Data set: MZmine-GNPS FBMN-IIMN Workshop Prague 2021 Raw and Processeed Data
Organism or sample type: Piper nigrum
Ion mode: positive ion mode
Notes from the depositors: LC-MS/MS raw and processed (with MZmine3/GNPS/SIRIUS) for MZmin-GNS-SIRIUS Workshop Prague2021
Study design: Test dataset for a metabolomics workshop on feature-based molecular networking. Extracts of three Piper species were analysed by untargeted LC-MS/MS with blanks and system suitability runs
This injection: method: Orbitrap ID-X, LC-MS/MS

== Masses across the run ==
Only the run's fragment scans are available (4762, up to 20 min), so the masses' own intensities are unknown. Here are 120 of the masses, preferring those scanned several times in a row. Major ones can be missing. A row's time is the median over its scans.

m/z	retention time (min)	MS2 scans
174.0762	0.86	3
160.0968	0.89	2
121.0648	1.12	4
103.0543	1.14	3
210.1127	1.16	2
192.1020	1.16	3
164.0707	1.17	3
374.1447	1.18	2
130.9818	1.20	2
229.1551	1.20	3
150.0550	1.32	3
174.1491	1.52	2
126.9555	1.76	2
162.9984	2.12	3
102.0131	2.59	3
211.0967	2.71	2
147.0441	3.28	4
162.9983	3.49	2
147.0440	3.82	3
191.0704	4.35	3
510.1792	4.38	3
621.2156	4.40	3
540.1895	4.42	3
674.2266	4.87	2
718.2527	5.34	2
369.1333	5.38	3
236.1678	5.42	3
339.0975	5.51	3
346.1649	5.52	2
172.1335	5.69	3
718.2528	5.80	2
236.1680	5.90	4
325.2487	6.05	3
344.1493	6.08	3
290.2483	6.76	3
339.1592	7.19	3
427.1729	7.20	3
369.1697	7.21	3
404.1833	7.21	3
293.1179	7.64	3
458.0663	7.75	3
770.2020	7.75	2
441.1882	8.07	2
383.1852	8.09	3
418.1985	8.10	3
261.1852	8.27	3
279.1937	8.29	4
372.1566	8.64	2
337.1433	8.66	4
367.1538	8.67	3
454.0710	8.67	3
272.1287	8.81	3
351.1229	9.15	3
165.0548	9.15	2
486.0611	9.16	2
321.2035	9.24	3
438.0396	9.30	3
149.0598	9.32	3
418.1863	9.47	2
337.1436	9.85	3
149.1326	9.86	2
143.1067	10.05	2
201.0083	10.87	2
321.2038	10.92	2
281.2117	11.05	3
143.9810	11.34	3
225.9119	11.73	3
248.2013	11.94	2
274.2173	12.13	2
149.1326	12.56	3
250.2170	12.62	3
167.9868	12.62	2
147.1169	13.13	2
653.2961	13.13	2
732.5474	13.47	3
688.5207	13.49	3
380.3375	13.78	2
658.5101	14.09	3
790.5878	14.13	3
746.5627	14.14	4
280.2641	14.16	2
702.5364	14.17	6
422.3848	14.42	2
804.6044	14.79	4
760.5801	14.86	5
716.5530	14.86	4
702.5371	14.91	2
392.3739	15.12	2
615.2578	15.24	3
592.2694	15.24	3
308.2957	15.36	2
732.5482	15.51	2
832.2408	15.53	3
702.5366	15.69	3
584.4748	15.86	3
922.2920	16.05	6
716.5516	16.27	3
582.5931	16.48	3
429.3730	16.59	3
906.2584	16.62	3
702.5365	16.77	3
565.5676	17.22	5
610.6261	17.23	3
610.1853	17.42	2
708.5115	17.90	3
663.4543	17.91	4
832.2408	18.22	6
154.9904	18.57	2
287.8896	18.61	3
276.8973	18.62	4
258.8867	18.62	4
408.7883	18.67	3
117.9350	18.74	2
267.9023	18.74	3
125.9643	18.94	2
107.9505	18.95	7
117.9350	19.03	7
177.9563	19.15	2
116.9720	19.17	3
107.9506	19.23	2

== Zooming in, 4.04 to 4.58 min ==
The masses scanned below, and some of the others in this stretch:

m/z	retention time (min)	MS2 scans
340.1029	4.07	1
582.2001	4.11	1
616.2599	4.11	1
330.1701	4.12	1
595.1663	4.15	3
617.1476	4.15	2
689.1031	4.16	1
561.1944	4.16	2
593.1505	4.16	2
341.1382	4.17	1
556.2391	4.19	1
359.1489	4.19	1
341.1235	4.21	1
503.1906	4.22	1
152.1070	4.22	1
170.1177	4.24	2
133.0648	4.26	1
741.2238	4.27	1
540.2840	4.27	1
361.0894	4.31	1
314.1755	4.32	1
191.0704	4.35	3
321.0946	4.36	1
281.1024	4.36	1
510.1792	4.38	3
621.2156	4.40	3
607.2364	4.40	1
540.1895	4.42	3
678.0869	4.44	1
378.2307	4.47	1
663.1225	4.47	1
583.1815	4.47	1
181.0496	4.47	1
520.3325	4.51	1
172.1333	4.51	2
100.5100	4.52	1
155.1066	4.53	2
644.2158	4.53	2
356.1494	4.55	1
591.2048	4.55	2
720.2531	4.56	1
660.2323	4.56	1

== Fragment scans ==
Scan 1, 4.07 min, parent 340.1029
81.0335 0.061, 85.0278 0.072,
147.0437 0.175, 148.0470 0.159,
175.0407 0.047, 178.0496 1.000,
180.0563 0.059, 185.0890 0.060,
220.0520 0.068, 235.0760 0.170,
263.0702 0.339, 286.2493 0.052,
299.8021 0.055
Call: Ion formula probably C15H18NO8+. (p = 0.74).
Peak formulas, by exact mass:
81.0335 C5H5O+
85.0278 C4H5O2+
147.0437 C9H7O2+
178.0496 C9H8NO3+

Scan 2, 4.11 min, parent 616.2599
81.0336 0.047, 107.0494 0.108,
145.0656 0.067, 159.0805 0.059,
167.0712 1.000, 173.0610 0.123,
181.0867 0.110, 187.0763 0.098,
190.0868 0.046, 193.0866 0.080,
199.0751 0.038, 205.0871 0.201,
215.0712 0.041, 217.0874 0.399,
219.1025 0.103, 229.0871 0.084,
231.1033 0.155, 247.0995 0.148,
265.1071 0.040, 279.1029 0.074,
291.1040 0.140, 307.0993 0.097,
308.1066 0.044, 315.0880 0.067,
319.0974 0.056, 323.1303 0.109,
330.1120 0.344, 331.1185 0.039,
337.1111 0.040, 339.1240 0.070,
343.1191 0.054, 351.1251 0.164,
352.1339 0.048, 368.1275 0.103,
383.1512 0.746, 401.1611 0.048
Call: Composition C28H42NO14+; not identified further.

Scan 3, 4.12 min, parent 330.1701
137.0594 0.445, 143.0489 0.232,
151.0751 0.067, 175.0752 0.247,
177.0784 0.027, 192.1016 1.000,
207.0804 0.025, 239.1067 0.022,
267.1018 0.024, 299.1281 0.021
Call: [M+H]+, C19H23NO4, O(C)c1ccc(CC2c3cc(O)c(OC)cc3CCN2C)cc1O, Reticuline [level 2] Isomers are not excluded.
Peak formulas, by exact mass:
137.0594 C8H9O2+ (*Cc1ccc(OC)c(O)c1)
143.0489 C10H7O+
151.0751 C9H11O2+
175.0752 C11H11O2+
192.1016 C11H14NO2+ (*C1c2cc(O)c(OC)cc2CCN1C)
239.1067 C16H15O2+ (C3H9NO2 lost)
267.1018 C17H15O3+
299.1281 C18H19O4+ (CH5N lost)

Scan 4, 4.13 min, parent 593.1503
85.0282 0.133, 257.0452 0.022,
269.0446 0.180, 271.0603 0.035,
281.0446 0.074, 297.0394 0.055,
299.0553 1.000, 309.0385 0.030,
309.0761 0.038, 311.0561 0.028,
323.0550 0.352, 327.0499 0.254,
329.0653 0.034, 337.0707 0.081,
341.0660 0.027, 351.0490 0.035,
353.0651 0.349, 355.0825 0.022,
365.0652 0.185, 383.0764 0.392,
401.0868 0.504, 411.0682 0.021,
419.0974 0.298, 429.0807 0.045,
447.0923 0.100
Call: Ion C27H29O15+, likely [M+H]+ of C27H28O15; structure open. (p = 0.93).
Peak formulas, by exact mass:
85.0282 C4H5O2+
269.0446 C15H9O5+
281.0446 C16H9O5+
297.0394 C16H9O6+
299.0553 C16H11O6+
323.0550 C18H11O6+
327.0499 C17H11O7+
337.0707 C19H13O6+
353.0651 C19H13O7+
365.0652 C20H13O7+
383.0764 C20H15O8+
401.0868 C20H17O9+
419.0974 C20H19O10+
429.0807 C21H17O10+
447.0923 C21H19O11+

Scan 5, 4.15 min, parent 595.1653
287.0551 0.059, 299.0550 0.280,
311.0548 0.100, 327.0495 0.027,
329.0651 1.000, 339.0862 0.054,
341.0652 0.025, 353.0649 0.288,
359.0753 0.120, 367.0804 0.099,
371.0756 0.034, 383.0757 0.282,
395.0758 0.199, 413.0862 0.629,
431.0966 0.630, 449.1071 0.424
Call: Composition C27H31O15+; not identified further. (p = 1.00).
Peak formulas, by exact mass:
287.0551 C15H11O6+
299.0550 C16H11O6+
311.0548 C17H11O6+
329.0651 C17H13O7+
339.0862 C19H15O6+
353.0649 C19H13O7+
359.0753 C18H15O8+
367.0804 C20H15O7+
383.0757 C20H15O8+
413.0862 C21H17O9+
431.0966 C21H19O10+
449.1071 C21H21O11+

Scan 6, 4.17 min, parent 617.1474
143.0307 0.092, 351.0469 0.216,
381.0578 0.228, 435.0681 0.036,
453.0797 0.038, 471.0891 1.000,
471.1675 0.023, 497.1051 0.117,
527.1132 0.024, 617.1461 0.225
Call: Tentatively Orientin 2''-O-rhamnoside, CC1OC(OC2C(c3c(O)cc(O)c4c(=O)cc(-c5ccc(O)c(O)c5)oc34)OC(CO)C(O)C2O)C(O)C(O)C1O or a related isomer (C27H30O15, [M+Na]+). (p = 0.52).
Peak formulas, by exact mass:
143.0307 C4H8NaO4+
351.0469 C17H12NaO7+
381.0578 C18H14NaO8+
471.0891 C21H20NaO11+
617.1461 C27H30NaO15+ precursor

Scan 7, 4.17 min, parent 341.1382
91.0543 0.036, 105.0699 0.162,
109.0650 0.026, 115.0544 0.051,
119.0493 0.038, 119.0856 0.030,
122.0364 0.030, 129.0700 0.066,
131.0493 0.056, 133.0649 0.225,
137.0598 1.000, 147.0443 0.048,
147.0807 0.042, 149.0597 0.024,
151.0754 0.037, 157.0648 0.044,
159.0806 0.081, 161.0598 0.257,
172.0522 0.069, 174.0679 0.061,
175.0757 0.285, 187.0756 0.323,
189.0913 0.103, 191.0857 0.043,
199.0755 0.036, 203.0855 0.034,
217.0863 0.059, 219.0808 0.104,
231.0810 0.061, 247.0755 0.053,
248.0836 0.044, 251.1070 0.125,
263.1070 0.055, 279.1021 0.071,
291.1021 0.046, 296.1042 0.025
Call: Composition C20H21O5+; not identified further. (p = 1.00).
Peak formulas, by exact mass:
105.0699 C8H9+
115.0544 C9H7+
129.0700 C10H9+
131.0493 C9H7O+
133.0649 C9H9O+
137.0598 C8H9O2+
147.0443 C9H7O2+
147.0807 C10H11O+
157.0648 C11H9O+
159.0806 C11H11O+
161.0598 C10H9O2+
175.0757 C11H11O2+
187.0756 C12H11O2+
189.0913 C12H13O2+
191.0857 C15H11+
219.0808 C16H11O+
247.0755 C17H11O2+
251.1070 C17H15O2+ (C3H6O3 lost)
263.1070 C18H15O2+ (C2H6O3 lost)

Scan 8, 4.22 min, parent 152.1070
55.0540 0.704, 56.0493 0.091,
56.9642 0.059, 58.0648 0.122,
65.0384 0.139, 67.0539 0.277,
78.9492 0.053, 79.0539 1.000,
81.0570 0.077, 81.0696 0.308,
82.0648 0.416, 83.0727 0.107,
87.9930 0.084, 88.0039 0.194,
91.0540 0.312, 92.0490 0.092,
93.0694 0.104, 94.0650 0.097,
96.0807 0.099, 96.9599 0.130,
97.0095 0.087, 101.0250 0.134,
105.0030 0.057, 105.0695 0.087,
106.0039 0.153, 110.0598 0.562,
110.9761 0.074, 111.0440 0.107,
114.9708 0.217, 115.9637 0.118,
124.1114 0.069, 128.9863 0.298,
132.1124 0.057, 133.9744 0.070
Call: Composition C9H14NO+; not identified further. (p = 0.99).
Peak formulas, by exact mass:
55.0540 C4H7+ (C5H7NO lost)
56.0493 C3H6N+ (C6H8O lost)
58.0648 C3H8N+ (C6H6O lost)
65.0384 C5H5+ (C4H9NO lost)
67.0539 C5H7+ (C4H7NO lost)
79.0539 C6H7+ (C3H7NO lost)
81.0696 C6H9+ (C3H5NO lost)
82.0648 C5H8N+ (C4H6O lost)
91.0540 C7H7+ (C2H7NO lost)
92.0490 C6H6N+ (C3H8O lost)
93.0694 C7H9+ (C2H5NO lost)
94.0650 C6H8N+ (C3H6O lost)
96.0807 C6H10N+ (C3H4O lost)
105.0695 C8H9+ (CH5NO lost)
110.0598 C6H8NO+ (C3H6 lost)
124.1114 C8H14N+ (CO lost)

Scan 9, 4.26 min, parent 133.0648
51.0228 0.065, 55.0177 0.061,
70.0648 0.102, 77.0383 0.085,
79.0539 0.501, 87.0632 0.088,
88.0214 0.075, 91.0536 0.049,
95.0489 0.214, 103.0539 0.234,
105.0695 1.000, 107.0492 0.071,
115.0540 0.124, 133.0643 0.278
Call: Precursor ion composition C9H9O+; no structure assigned.
Peak formulas, by exact mass:
51.0228 C4H3+ (C5H6O lost)
55.0177 C3H3O+ (C6H6 lost)
77.0383 C6H5+ (C3H4O lost)
79.0539 C6H7+ (C3H2O lost)
91.0536 C7H7+ (C2H2O lost)
95.0489 C6H7O+ (C3H2 lost)
103.0539 C8H7+ (CH2O lost)
105.0695 C8H9+ (CO lost)
107.0492 C7H7O+ (C2H2 lost)
115.0540 C9H7+ (H2O lost)
133.0643 C9H9O+ precursor

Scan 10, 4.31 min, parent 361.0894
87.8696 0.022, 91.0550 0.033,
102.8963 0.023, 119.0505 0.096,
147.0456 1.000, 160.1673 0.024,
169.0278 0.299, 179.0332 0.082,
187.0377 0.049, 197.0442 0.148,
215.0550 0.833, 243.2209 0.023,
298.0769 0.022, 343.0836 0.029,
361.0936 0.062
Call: Composition C16H18NaO8+; not identified further. Another ion of the same compound would help confirm this. (p = 0.98).
Peak formulas, by exact mass:
179.0332 C9H7O4+
187.0377 C11H7O3+
197.0442 C9H9O5+
215.0550 C9H11O6+

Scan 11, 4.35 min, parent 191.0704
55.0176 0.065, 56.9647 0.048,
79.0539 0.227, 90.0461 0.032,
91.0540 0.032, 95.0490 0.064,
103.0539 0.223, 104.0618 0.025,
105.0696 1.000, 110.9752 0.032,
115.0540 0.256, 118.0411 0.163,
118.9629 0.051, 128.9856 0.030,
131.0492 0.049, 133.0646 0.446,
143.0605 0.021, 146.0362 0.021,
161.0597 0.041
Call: Composition C11H11O3+; not identified further. (p = 1.00).
Peak formulas, by exact mass:
55.0176 C3H3O+
79.0539 C6H7+
95.0490 C6H7O+ (C5H4O2 lost)
103.0539 C8H7+ (C3H4O3 lost)
105.0696 C8H9+ (C3H2O3 lost)
115.0540 C9H7+ (C2H4O3 lost)
118.0411 C8H6O+•
131.0492 C9H7O+ (C2H4O2 lost)
133.0646 C9H9O+ (C2H2O2 lost)
161.0597 C10H9O2+ (CH2O lost)

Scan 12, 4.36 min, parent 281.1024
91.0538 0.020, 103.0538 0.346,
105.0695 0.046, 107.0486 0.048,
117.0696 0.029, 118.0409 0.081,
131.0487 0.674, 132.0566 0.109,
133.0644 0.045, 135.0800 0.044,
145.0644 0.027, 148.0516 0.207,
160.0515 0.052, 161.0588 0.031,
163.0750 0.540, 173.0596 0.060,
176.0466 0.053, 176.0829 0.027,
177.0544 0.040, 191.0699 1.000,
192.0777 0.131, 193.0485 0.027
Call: Ion C14H17O6+, likely [M+H]+ of C14H16O6; structure open. (p = 0.78).
Peak formulas, by exact mass:
103.0538 C8H7+
105.0695 C8H9+
107.0486 C7H7O+
131.0487 C9H7O+
132.0566 C9H8O+•
133.0644 C9H9O+
135.0800 C9H11O+
148.0516 C9H8O2+•
163.0750 C10H11O2+
173.0596 C11H9O2+
191.0699 C11H11O3+ (C3H6O3 lost)
192.0777 C11H12O3+•

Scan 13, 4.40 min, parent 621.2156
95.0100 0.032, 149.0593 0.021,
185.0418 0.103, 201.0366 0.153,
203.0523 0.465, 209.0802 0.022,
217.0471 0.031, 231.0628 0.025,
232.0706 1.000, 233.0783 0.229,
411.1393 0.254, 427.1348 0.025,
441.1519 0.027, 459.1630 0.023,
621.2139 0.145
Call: Ion C28H38NaO14+, likely [M+Na]+ of C28H38O14; structure open. (p = 1.00).
Ranked candidates for C28H38O14 [M+Na]+:
COc1cc(C(OC2OC(CO)C(O)C(O)C2O)C(CO)Oc2c(OC)cc(C=CCO)cc2OC)cc(OC)c1O 0.49
COc1cc(C(O)C(COC2OC(CO)C(O)C(O)C2O)Oc2c(OC)cc(CC=CO)cc2OC)cc(OC)c1O 0.10
COc1cc(C(O)C(COC2C(O)OC(CO)C(O)C2O)Oc2c(OC)cc(C=CCO)cc2OC)cc(OC)c1O 0.04
other 0.37
Peak formulas, by exact mass:
185.0418 C6H10NaO5+
201.0366 C6H10NaO6+
203.0523 C6H12NaO6+
232.0706 C11H13NaO4+•
233.0783 C11H14NaO4+
411.1393 C21H24NaO7+
621.2139 C28H38NaO14+ precursor

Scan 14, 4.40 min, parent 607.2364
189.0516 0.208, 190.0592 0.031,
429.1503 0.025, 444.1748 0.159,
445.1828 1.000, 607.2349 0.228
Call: Ion C28H40NaO13+, likely [M+Na]+ of C28H40O13; structure open. (p = 0.97).
Ranked candidates for C28H40O13 [M+Na]+:
COc1cc(CC(CO)C(CO)Cc2cc(OC)c(OC3OC(CO)C(O)C(O)C3O)c(OC)c2)cc(OC)c1O 0.45
COCC(Cc1cc(OC)c(O)c(OC)c1)C(COC1OC(CO)C(O)C(O)C1O)Cc1cc(O)c(O)c(OC)c1 0.04
COc1cc(CC(CO)C(COC2OC(CO)C(O)C(O)C2O)Cc2cc(OC)c(O)c(OC)c2)cc(OC)c1O 0.03
other 0.48
Peak formulas, by exact mass:
189.0516 C9H10NaO3+
444.1748 C22H29NaO8+•
445.1828 C22H30NaO8+
607.2349 C28H40NaO13+ precursor

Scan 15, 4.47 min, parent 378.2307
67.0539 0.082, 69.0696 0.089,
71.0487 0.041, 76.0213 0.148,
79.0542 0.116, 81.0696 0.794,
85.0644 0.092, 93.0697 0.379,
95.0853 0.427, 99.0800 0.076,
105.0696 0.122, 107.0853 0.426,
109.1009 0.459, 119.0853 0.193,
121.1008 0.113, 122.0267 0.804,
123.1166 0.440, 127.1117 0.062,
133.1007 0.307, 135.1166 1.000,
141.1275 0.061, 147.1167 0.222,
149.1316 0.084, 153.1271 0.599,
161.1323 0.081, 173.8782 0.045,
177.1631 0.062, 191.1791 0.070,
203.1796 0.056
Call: Ion C18H36NO5S+, likely [M+H]+ of C18H35NO5S; structure open. (p = 0.83).
Peak formulas, by exact mass:
67.0539 C5H7+
69.0696 C5H9+
71.0487 C4H7O+
76.0213 C2H6NS+
79.0542 C6H7+
81.0696 C6H9+
85.0644 C5H9O+
93.0697 C7H9+
95.0853 C7H11+
99.0800 C6H11O+
105.0696 C8H9+
107.0853 C8H11+
109.1009 C8H13+
119.0853 C9H11+
121.1008 C9H13+
122.0267 C3H8NO2S+
123.1166 C9H15+
127.1117 C8H15O+
133.1007 C10H13+
135.1166 C10H15+
141.1275 C9H17O+
147.1167 C11H15+
149.1316 C11H17+
153.1271 C10H17O+
161.1323 C12H17+
177.1631 C13H21+
191.1791 C14H23+
203.1796 C15H23+

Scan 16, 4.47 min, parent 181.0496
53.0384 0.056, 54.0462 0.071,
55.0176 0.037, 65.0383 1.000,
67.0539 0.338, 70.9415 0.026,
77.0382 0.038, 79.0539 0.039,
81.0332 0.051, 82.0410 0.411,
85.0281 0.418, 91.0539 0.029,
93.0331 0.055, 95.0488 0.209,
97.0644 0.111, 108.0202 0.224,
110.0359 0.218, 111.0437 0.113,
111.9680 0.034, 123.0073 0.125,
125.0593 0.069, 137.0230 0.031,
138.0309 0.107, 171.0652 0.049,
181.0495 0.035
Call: Tentatively Syringic acid, COc1cc(C(=O)O)cc(OC)c1O or a related isomer (C9H10O5, [M+H-H2O]+). (p = 0.57).
Ranked candidates for C9H10O5 [M+H-H2O]+:
Syringic acid, COc1cc(C(=O)O)cc(OC)c1O 0.43
3-Hydroxy-4,5-dimethoxybenzoic acid, COc1cc(C(=O)O)cc(O)c1OC 0.05
other 0.52
Peak formulas, by exact mass:
53.0384 C4H5+
65.0383 C5H5+
67.0539 C5H7+
81.0332 C5H5O+
85.0281 C4H5O2+ (C5H4O2 lost)
93.0331 C6H5O+ (C3H4O3 lost)
95.0488 C6H7O+ (C3H2O3 lost)
97.0644 C6H9O+ (C3O3 lost)
108.0202 C6H4O2+•
110.0359 C6H6O2+•
111.0437 C6H7O2+ (C3H2O2 lost)
125.0593 C7H9O2+ (C2O2 lost)
138.0309 C7H6O3+•
181.0495 C9H9O4+ precursor

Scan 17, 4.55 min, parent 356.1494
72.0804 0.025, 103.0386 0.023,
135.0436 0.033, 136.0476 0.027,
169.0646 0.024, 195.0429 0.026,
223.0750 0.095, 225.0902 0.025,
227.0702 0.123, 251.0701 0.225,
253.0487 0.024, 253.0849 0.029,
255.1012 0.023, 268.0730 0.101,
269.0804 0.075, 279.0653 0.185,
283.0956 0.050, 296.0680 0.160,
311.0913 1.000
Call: Composition C20H22NO5+; not identified further. (p = 0.99).
Peak formulas, by exact mass:
223.0750 C15H11O2+
227.0702 C14H11O3+
251.0701 C16H11O3+
268.0730 C16H12O4+•
269.0804 C16H13O4+ (C4H9NO lost)
279.0653 C17H11O4+
283.0956 C17H15O4+ (C3H7NO lost)
296.0680 C17H12O5+•
311.0913 C18H15O5+ (C2H7N lost)

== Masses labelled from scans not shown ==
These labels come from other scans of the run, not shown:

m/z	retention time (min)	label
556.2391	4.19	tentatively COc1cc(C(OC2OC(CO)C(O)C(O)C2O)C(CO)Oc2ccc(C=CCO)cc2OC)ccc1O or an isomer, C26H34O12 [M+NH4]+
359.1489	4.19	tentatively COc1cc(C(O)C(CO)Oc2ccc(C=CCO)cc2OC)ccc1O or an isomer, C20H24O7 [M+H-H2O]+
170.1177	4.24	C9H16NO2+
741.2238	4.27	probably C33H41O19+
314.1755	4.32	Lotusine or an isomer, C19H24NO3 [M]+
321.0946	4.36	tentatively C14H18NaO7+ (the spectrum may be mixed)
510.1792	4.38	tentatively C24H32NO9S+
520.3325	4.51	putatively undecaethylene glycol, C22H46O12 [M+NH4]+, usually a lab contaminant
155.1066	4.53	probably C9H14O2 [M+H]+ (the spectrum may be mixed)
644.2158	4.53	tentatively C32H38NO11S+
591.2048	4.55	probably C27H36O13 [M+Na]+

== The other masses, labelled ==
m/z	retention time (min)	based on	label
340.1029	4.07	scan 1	tentatively C15H18NO8+
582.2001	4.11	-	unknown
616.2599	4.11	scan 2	probably C28H42NO14+
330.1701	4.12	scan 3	putatively Reticuline, C19H23NO4 [M+H]+
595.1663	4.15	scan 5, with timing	probably [M+H]+ of the molecule that gives 617.1476 (tentatively Orientin 2''-O-rhamnoside or an isomer)
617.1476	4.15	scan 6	tentatively Orientin 2''-O-rhamnoside or an isomer, C27H30O15 [M+Na]+
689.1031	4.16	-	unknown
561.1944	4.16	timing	probably [M+Na]+ of the molecule that gives 556.2391 (C26H34O12)
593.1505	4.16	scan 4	probably C27H28O15 [M+H]+
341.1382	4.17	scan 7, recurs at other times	C20H21O5+ (perhaps background, or a peak's tail)
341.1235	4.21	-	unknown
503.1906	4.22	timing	probably [M+H-2H2O]+ of the molecule that gives 556.2391 (C26H34O12)
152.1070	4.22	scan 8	C9H14NO+
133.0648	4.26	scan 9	C9H9O+
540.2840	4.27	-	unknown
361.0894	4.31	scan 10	probably C16H18NaO8+
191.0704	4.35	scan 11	C11H11O3+
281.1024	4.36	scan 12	probably C14H16O6 [M+H]+
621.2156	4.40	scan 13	probably C28H38O14 [M+Na]+
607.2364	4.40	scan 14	probably C28H40O13 [M+Na]+
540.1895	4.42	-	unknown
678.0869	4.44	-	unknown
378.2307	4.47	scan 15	probably C18H35NO5S [M+H]+
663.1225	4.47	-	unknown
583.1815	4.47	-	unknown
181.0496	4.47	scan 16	tentatively Syringic acid or an isomer, C9H10O5 [M+H-H2O]+
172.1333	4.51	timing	probably [M+NH4]+ of the molecule that gives 155.1066 (C9H14O2)
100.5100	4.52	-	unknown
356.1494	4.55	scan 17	C20H22NO5+
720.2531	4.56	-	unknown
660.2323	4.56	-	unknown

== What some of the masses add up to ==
- At 4.15 min, 2 masses probably come from one molecule, tentatively Orientin 2''-O-rhamnoside or an isomer (C27H30O15): 617.1476 [M+Na]+ and 595.1663 [M+H]+.
- At 4.19 min, 3 masses probably come from one molecule, tentatively COc1cc(C(OC2OC(CO)C(O)C(O)C2O)C(CO)Oc2ccc(C=CCO)cc2OC)ccc1O or an isomer (C26H34O12): 556.2391 [M+NH4]+, 561.1944 [M+Na]+ and 503.1906 [M+H-2H2O]+.
- At 4.53 min, 2 masses probably come from one molecule, C9H14O2: 155.1066 [M+H]+ and 172.1333 [M+NH4]+.